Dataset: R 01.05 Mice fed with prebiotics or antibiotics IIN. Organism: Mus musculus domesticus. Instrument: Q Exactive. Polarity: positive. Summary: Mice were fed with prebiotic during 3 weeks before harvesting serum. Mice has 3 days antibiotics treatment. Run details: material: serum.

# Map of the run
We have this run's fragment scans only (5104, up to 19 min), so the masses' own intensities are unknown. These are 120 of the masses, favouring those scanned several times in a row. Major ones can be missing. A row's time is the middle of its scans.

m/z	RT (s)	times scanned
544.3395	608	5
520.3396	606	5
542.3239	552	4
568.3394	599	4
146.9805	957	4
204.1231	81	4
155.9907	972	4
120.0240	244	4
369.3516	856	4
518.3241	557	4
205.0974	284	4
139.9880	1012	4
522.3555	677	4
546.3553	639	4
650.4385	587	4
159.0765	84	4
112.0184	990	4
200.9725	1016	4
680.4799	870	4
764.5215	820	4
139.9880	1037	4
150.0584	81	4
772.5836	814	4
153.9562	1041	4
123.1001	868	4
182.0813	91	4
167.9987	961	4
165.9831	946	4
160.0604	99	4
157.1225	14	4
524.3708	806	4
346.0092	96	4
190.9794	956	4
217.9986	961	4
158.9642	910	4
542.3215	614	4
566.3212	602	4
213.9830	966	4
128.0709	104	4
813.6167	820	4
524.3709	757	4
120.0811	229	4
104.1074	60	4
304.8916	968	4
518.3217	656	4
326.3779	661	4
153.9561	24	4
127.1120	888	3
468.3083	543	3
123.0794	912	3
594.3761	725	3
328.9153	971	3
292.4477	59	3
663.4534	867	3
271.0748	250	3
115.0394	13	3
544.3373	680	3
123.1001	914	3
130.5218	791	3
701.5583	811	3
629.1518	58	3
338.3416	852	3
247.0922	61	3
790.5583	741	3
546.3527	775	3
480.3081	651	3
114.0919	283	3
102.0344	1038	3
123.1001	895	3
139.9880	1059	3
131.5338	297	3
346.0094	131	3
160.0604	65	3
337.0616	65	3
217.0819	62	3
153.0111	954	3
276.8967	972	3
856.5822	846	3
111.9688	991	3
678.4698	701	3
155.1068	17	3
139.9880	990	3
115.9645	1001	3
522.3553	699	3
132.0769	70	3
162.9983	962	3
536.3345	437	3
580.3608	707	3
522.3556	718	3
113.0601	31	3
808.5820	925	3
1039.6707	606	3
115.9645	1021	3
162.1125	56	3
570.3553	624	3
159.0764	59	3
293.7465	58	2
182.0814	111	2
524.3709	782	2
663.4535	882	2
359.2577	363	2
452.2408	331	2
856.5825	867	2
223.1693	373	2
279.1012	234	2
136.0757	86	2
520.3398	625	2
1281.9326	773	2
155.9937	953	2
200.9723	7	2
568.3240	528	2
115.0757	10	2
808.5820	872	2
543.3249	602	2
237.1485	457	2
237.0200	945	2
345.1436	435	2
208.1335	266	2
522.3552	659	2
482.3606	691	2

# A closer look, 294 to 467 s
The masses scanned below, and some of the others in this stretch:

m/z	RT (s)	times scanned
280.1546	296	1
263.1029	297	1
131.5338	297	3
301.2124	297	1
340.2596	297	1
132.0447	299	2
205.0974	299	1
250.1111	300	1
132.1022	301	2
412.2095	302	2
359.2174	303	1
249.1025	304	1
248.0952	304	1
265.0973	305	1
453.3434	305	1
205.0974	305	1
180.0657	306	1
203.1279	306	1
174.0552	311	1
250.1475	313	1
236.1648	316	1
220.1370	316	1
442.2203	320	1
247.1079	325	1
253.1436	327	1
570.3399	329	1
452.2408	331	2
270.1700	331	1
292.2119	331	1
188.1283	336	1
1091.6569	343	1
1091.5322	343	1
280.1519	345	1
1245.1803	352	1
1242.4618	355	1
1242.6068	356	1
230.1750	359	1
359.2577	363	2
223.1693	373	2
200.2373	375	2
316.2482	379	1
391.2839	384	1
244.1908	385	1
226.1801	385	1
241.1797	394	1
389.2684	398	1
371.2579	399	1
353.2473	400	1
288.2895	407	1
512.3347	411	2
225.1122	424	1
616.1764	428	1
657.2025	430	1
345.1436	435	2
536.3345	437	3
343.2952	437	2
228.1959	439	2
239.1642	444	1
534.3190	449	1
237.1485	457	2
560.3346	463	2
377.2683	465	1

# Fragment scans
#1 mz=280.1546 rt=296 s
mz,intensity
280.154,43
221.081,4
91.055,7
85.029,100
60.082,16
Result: Composition C15H22NO4+; not identified further. Confidence 1.00.
Fragment ions: 60.082 C3H10N+; 85.029 C4H5O2+; 91.055 C7H7+; 280.154 C15H22NO4+ precursor

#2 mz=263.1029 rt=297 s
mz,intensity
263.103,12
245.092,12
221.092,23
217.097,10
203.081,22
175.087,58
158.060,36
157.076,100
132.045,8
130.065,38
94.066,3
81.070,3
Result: C13H15N2O4+; most likely C13H14N2O4 as [M+H]+. No structure assigned. Confidence 0.99.
Ranked candidates for C13H14N2O4 [M+H]+: CC(=O)N1C(C(=O)O)CC2(O)c3ccccc3NC12 40%; 2-acetamido-3-(2-oxo-1,3-dihydroindol-3-yl)propanoic acid, CC(=O)NC(CC1C(=O)Nc2ccccc21)C(=O)O 16%; not listed 44%
Fragment ions: 130.065 C9H8N+; 132.045 C8H6NO+; 157.076 C10H9N2+; 158.060 C10H8NO+; 175.087 C10H11N2O+ (loss of C3H4O3); 217.097 C12H13N2O2+ (loss of CH2O2); 221.092 C11H13N2O3+ (loss of C2H2O); 245.092 C13H13N2O3+ (loss of H2O); 263.103 C13H15N2O4+ precursor

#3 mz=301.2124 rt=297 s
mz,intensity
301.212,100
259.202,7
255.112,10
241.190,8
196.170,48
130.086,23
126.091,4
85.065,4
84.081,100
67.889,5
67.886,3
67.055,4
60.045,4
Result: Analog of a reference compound (CCCCCCNCCCCC(NC(C)=O)C(=O)O); mass difference +27.9949, +CO. (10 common, 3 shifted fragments) So [M+H]+ of C15H28N2O4. The scaffold is a hypothesis.
Fragment ions: 60.045 C2H6NO+; 67.055 C5H7+; 84.081 C5H10N+; 85.065 C5H9O+; 126.091 C7H12NO+; 130.086 C6H12NO2+; 196.170 C12H22NO+; 259.202 C13H27N2O3+ (loss of C2H2O); 301.212 C15H29N2O4+ precursor

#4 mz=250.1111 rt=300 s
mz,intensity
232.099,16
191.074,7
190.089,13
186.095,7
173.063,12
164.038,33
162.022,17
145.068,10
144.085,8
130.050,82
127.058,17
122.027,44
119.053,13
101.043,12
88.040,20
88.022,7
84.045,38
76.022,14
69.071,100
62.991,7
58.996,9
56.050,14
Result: C10H20NO4S+; most likely C10H19NO4S as [M+H]+. No structure assigned. Confidence 0.99. Likely class: Carboxylic acids and derivatives.
Ranked candidates for C10H19NO4S [M+H]+: CCCC(O)CSCC(NC(C)=O)C(=O)O (in silico) 15%; CC(=O)NC(CSCCC(C)(C)O)C(=O)O 4%; not listed 81%
Fragment ions: 56.050 C3H6N+; 58.996 C2H3S+; 62.991 CH3OS+; 69.071 C5H9+; 76.022 C2H6NS+; 84.045 C4H6NO+; 88.022 C3H6NS+; 88.040 C3H6NO2+; 101.043 C5H9S+; 119.053 C5H11OS+; 122.027 C3H8NO2S+; 127.058 C7H11S+; 130.050 C5H8NO3+; 144.085 C7H14NS+; 145.068 C7H13OS+; 162.022 C5H8NO3S+ (loss of C5H12O); 164.038 C5H10NO3S+ (loss of C5H10O); 173.063 C8H13O2S+ (loss of C2H7NO2); 186.095 C9H16NOS+ (loss of CH2O2 + H2O); 191.074 C8H15O3S+ (loss of C2H5NO)

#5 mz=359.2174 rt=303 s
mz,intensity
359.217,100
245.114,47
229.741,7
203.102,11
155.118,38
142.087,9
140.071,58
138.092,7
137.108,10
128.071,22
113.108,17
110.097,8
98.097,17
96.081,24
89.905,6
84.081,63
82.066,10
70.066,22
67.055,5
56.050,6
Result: Candidate ion formulas, none certain: C17H31N2O6+ 0.78. Top candidate: [M+H]+ of C17H30N2O6. If C17H31N2O6+: assigned ions: 245.114 C10H17N2O5+, 155.118 C8H15N2O+, 142.087 C7H12NO2+, 140.071 C7H10NO2+, 138.092 C8H12NO+, 137.108 C8H13N2+, 128.071 C6H10NO2+, 113.108 C6H13N2+, 110.097 C7H12N+, 98.097 C6H12N+, 96.081 C6H10N+, 84.081 C5H10N+, 82.066 C5H8N+, 70.066 C4H8N+, 67.055 C5H7+, 56.050 C3H6N+. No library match.

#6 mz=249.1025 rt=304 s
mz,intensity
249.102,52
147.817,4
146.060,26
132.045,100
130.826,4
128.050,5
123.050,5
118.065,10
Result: C16H13N2O+; most likely C16H12N2O as [M+H]+. No structure assigned. Confidence 0.94. Likely class: Indoles and derivatives.
Ranked candidates for C16H12N2O [M+H]+: 2-(1H-indol-3-yl)-1,2-dihydroindol-3-one, O=C1c2ccccc2NC1c1c[nH]c2ccccc12 33%; 3-(1H-indol-3-yl)-1,3-dihydroindol-2-one, OC1=Nc2ccccc2C1c1c[nH]c2ccccc12 (in silico) 4%; 2-(1H-indol-3-ylmethylideneamino)benzaldehyde, O=Cc1ccccc1N=Cc1c[nH]c2ccccc12 4%; not listed 59%
Fragment ions: 118.065 C8H8N+; 128.050 C9H6N+; 132.045 C8H6NO+; 146.060 C9H8NO+; 249.102 C16H13N2O+ precursor

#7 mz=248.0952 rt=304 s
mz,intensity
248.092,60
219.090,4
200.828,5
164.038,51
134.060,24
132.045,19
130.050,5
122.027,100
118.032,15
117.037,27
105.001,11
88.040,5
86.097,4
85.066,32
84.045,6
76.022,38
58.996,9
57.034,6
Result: Candidate ion formulas, none certain: C10H18NO4S+ 0.86. If C10H18NO4S+: assigned ions: 164.038 C5H10NO3S+, 134.060 C8H8NO+, 132.045 C8H6NO+, 130.050 C5H8NO3+, 122.027 C3H8NO2S+, 118.032 C4H8NOS+, 117.037 C5H9OS+, 105.001 C3H5O2S+, 88.040 C3H6NO2+, 85.066 C5H9O+, 84.045 C4H6NO+, 76.022 C2H6NS+, 58.996 C2H3S+, 57.034 C3H5O+. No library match.

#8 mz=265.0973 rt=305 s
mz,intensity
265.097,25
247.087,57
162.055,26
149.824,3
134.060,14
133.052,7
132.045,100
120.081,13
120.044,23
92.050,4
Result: C16H13N2O2+; most likely C16H12N2O2 as [M+H]+. No structure assigned. Confidence 0.96.
Ranked candidates for C16H12N2O2 [M+H]+: 2-(3-oxo-1,2-dihydroindol-2-yl)-1,2-dihydroindol-3-one, O=C1c2ccccc2NC1C1Nc2ccccc2C1=O 11%; 1-(3-oxo-1,2-dihydroindol-2-yl)-2H-indol-3-one, O=C1CN(C2Nc3ccccc3C2=O)c2ccccc21 3%; not listed 86%
Fragment ions: 92.050 C6H6N+; 120.044 C7H6NO+; 132.045 C8H6NO+; 134.060 C8H8NO+; 162.055 C9H8NO2+; 247.087 C16H11N2O+ (loss of H2O); 265.097 C16H13N2O2+ precursor

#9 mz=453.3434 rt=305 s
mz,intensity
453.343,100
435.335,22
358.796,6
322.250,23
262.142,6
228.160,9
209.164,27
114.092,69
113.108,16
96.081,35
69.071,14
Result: Composition C24H45N4O4+; not identified further. Confidence 0.99.
Fragment ions: 69.071 C5H9+; 96.081 C6H10N+; 113.108 C6H13N2+; 114.092 C6H12NO+; 228.160 C12H22NO3+; 322.250 C18H32N3O2+; 435.335 C24H43N4O3+ (loss of H2O); 453.343 C24H45N4O4+ precursor

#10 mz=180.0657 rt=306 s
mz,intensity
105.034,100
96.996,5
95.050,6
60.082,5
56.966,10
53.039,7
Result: Composition C9H10NO3+; not identified further. Confidence 1.00. Likely class: Benzene and substituted derivatives.
Fragment ions: 53.039 C4H5+; 95.050 C6H7O+ (loss of C3H3NO2); 105.034 C7H5O+ (loss of C2H5NO2)

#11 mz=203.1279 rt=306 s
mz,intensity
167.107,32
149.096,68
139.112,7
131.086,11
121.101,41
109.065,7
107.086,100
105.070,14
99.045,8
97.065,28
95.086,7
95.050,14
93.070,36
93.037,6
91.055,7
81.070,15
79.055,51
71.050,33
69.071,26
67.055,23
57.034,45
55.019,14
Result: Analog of 10-Hydroxydecanoic acid (O=C(O)CCCCCCCCCO); mass difference +13.9793, +O -H2. (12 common, 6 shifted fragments) That gives C10H18O4 ([M+H]+). The formula is firmer than the structure.
Fragment ions: 57.034 C3H5O+; 67.055 C5H7+; 69.071 C5H9+; 71.050 C4H7O+; 79.055 C6H7+; 81.070 C6H9+; 93.070 C7H9+; 95.050 C6H7O+; 95.086 C7H11+; 97.065 C6H9O+; 99.045 C5H7O2+; 107.086 C8H11+; 109.065 C7H9O+; 149.096 C10H13O+ (loss of 3 H2O); 167.107 C10H15O2+ (loss of 2 H2O)

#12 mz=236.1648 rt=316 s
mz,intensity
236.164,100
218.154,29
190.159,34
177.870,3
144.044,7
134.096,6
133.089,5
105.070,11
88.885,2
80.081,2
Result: C14H22NO2+; most likely C14H21NO2 as [M+H]+. No structure assigned. Confidence 0.98.
Fragment ions: 105.070 C8H9+; 134.096 C9H12N+; 190.159 C13H20N+ (loss of CH2O2); 218.154 C14H20NO+ (loss of H2O); 236.164 C14H22NO2+ precursor

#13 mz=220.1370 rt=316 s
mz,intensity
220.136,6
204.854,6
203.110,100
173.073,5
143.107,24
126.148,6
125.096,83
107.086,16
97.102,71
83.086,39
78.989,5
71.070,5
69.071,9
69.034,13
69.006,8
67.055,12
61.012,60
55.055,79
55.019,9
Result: Composition C10H22NO2S+; not identified further. Confidence 0.96.
Fragment ions: 55.019 C3H3O+; 55.055 C4H7+; 61.012 C2H5S+; 67.055 C5H7+; 69.034 C4H5O+; 69.071 C5H9+; 83.086 C6H11+; 97.102 C7H13+; 107.086 C8H11+; 125.096 C8H13O+; 143.107 C8H15O2+ (loss of C2H7NS); 203.110 C10H19O2S+ (loss of NH3); 220.136 C10H22NO2S+ precursor

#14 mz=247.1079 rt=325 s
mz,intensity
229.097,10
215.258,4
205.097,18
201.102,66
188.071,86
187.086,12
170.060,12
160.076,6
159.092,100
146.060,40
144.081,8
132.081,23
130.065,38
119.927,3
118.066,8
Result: Likely N-Acetyltryptophan, CC(=O)NC(Cc1c[nH]c2ccccc12)C(=O)O (C13H14N2O3, [M+H]+). Confidence 0.89.
Ranked candidates for C13H14N2O3 [M+H]+: N-Acetyltryptophan, CC(=O)NC(Cc1c[nH]c2ccccc12)C(=O)O 89%; not listed 11%
Fragment ions: 118.066 C8H8N+ from *c1c[nH]c2ccccc12; 130.065 C9H8N+ indolylmethyl (quinolinium); 132.081 C9H10N+ from *Cc1c[nH]c2ccccc12; 144.081 C10H10N+; 146.060 C9H8NO+; 159.092 C10H11N2+ tryptophan immonium; 160.076 C10H10NO+ (loss of C3H5NO2); 170.060 C11H8NO+ (loss of C2H7NO2); 188.071 C11H10NO2+ from *C(Cc1c[nH]c2ccccc12)C(=O)O; 201.102 C12H13N2O+ (loss of CH2O2); 205.097 C11H13N2O2+ (loss of C2H2O); 229.097 C13H13N2O2+ (loss of H2O)

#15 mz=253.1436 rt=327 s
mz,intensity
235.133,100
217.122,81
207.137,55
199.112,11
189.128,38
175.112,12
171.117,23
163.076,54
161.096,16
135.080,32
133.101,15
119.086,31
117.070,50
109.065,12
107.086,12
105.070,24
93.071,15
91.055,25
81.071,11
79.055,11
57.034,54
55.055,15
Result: C14H21O4+; most likely C14H20O4 as [M+H]+. No structure assigned. Confidence 0.96.
Fragment ions: 55.055 C4H7+; 57.034 C3H5O+; 79.055 C6H7+; 81.071 C6H9+; 91.055 C7H7+; 93.071 C7H9+; 105.070 C8H9+; 107.086 C8H11+; 109.065 C7H9O+; 117.070 C9H9+; 119.086 C9H11+; 133.101 C10H13+; 135.080 C9H11O+; 161.096 C11H13O+ (loss of C3H8O3); 163.076 C10H11O2+ (loss of C4H10O2); 171.117 C13H15+; 175.112 C12H15O+ (loss of C2H6O3); 189.128 C13H17O+ (loss of CH2O2 + H2O); 199.112 C14H15O+ (loss of 3 H2O); 217.122 C14H17O2+ (loss of 2 H2O)

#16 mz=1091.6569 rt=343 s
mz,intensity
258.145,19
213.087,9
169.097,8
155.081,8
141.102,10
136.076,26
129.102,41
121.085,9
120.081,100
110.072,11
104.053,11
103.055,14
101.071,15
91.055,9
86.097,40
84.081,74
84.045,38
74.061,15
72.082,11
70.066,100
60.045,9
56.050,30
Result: Low-mass fragments fit 120.081 C8H10N+, 110.072 C5H8N3+, 103.055 C8H7+, 101.071 C4H9N2O+, 91.055 C7H7+, 86.097 C5H12N+, 84.081 C5H10N+, 84.045 C4H6NO+, 74.061 C3H8NO+, 72.082 C4H10N+, 70.066 C4H8N+, 60.045 C2H6NO+, 56.050 C3H6N+. Possible markers: 120.081 (phenylalanine immonium), 86.097 (leucine or isoleucine immonium), 84.081 (lysine or pipecolate immonium). Formula: undetermined. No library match.

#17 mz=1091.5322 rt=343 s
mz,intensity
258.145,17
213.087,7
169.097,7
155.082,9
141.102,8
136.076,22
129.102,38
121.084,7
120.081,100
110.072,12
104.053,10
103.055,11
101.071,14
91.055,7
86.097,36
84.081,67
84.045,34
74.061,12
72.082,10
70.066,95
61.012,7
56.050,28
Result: Low-mass fragments fit 129.102 C6H13N2O+, 120.081 C8H10N+, 110.072 C5H8N3+, 103.055 C8H7+, 101.071 C4H9N2O+, 91.055 C7H7+, 86.097 C5H12N+, 84.081 C5H10N+, 84.045 C4H6NO+, 74.061 C3H8NO+, 72.082 C4H10N+, 70.066 C4H8N+, 56.050 C3H6N+. Possible markers: 120.081 (phenylalanine immonium), 86.097 (leucine or isoleucine immonium), 84.081 (lysine or pipecolate immonium). Formula: undetermined. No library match.

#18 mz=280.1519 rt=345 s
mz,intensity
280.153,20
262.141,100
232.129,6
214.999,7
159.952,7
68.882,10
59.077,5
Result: Tentative composition C13H23NNaO4+.

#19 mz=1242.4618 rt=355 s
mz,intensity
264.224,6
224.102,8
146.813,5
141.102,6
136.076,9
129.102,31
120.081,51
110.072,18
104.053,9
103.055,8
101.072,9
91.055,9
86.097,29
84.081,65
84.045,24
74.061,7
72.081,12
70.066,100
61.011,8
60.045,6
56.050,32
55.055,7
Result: Low-mass fragments fit 136.076 C8H10NO+, 129.102 C6H13N2O+, 120.081 C8H10N+, 110.072 C5H8N3+, 103.055 C8H7+, 101.072 C4H9N2O+, 91.055 C7H7+, 86.097 C5H12N+, 84.081 C5H10N+, 84.045 C4H6NO+, 74.061 C3H8NO+, 72.081 C4H10N+, 70.066 C4H8N+, 60.045 C2H6NO+. Possible markers: 120.081 (phenylalanine immonium), 110.072 (histidine immonium), 86.097 (leucine or isoleucine immonium). Formula: undetermined. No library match.

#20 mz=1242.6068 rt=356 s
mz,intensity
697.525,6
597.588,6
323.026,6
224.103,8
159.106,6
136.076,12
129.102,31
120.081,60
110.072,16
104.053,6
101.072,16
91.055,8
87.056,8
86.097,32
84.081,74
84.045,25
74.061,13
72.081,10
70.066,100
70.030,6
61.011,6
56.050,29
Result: Low-mass fragments fit 136.076 C8H10NO+, 120.081 C8H10N+, 110.072 C5H8N3+, 101.072 C4H9N2O+, 91.055 C7H7+, 87.056 C3H7N2O+, 86.097 C5H12N+, 84.081 C5H10N+, 84.045 C4H6NO+, 74.061 C3H8NO+, 72.081 C4H10N+, 70.066 C4H8N+, 70.030 C3H4NO+. Possible markers: 120.081 (phenylalanine immonium), 110.072 (histidine immonium), 86.097 (leucine or isoleucine immonium). Formula: undetermined. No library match.

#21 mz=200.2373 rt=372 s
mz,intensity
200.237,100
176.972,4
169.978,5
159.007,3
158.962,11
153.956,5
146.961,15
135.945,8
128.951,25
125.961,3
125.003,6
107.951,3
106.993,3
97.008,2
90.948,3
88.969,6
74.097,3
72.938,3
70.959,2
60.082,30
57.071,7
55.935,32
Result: Tentative composition C13H30N+. This spectrum alone may not be enough to confirm it.

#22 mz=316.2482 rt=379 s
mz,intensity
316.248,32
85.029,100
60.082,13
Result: Composition C17H34NO4+; not identified further. Confidence 1.00.
Fragment ions: 60.082 C3H10N+; 85.029 C4H5O2+; 316.248 C17H34NO4+ precursor

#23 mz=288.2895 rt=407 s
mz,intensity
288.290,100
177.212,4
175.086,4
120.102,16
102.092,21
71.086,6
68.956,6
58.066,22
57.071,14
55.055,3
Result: C17H38NO2+; most likely C17H38NO2 as [M]+. No structure assigned. Confidence 0.84.
Ranked candidates for C17H38NO2 [M]+: dodecyl-bis(2-hydroxyethyl)-methylazanium, CCCCCCCCCCCC[N+](C)(CCO)CCO 50%; 2,3-dihydroxypropyl-dodecyl-dimethylazanium, CCCCCCCCCCCC[N+](C)(C)CC(O)CO 6%; not listed 44%
Fragment ions: 55.055 C4H7+; 57.071 C4H9+; 58.066 C3H8N+; 71.086 C5H11+; 102.092 C5H12NO+; 120.102 C5H14NO2+; 288.290 C17H38NO2+ precursor

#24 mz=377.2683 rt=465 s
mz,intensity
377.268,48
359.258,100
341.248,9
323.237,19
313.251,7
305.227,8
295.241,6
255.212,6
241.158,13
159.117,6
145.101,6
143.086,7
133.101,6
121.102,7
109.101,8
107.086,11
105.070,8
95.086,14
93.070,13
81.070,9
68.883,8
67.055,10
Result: Composition C23H37O4+; not identified further.

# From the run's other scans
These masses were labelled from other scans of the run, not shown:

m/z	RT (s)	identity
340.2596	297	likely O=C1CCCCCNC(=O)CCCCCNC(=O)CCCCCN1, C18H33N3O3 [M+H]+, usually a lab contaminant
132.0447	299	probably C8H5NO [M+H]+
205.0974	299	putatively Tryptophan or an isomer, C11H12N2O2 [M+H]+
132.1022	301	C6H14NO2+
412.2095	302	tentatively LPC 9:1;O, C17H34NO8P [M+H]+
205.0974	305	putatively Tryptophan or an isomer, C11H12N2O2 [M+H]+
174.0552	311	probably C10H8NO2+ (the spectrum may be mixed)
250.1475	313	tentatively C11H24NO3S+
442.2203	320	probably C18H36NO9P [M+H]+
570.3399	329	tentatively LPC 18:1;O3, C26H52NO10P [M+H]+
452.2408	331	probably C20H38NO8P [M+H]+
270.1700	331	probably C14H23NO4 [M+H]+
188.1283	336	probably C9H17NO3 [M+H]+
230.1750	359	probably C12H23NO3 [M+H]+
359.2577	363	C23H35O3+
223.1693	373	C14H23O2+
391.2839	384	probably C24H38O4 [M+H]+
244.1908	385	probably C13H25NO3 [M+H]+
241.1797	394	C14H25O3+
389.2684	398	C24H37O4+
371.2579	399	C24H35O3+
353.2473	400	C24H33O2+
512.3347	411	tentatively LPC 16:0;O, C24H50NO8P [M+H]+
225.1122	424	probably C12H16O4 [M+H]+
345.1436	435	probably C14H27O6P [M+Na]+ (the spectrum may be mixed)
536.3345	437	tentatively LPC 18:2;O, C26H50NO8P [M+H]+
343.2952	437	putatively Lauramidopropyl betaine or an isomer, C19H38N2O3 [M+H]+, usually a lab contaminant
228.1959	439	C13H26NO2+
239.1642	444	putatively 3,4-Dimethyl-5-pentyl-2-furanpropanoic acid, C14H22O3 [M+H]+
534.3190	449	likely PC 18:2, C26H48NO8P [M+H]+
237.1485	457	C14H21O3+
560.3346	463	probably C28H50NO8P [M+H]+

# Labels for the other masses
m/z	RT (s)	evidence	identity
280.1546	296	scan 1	C15H22NO4+
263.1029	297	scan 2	probably C13H14N2O4 [M+H]+
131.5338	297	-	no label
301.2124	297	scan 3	probably C15H28N2O4 [M+H]+
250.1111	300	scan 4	probably C10H19NO4S [M+H]+
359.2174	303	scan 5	no label
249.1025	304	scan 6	probably C16H12N2O [M+H]+
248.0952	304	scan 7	no label
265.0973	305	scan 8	probably C16H12N2O2 [M+H]+
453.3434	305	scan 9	C24H45N4O4+
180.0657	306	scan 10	C9H10NO3+
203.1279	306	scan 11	probably C10H18O4 [M+H]+
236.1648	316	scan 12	probably C14H21NO2 [M+H]+
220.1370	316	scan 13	C10H22NO2S+
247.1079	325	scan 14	likely N-Acetyltryptophan, C13H14N2O3 [M+H]+
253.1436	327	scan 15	probably C14H20O4 [M+H]+
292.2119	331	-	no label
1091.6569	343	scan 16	no label
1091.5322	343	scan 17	no label
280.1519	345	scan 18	tentatively C13H23NNaO4+
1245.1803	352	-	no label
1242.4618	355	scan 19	no label
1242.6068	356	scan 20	no label
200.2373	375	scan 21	tentatively C13H30N+
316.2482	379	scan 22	C17H34NO4+
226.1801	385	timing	probably [M+H-H2O]+ of the molecule that gives 244.1908 (C13H25NO3)
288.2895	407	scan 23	probably C17H38NO2 [M]+
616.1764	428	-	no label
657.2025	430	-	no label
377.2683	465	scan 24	probably C23H37O4+

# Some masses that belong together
- At 385 s, 2 masses probably come from one molecule, C13H25NO3: 244.1908 [M+H]+ and 226.1801 [M+H-H2O]+.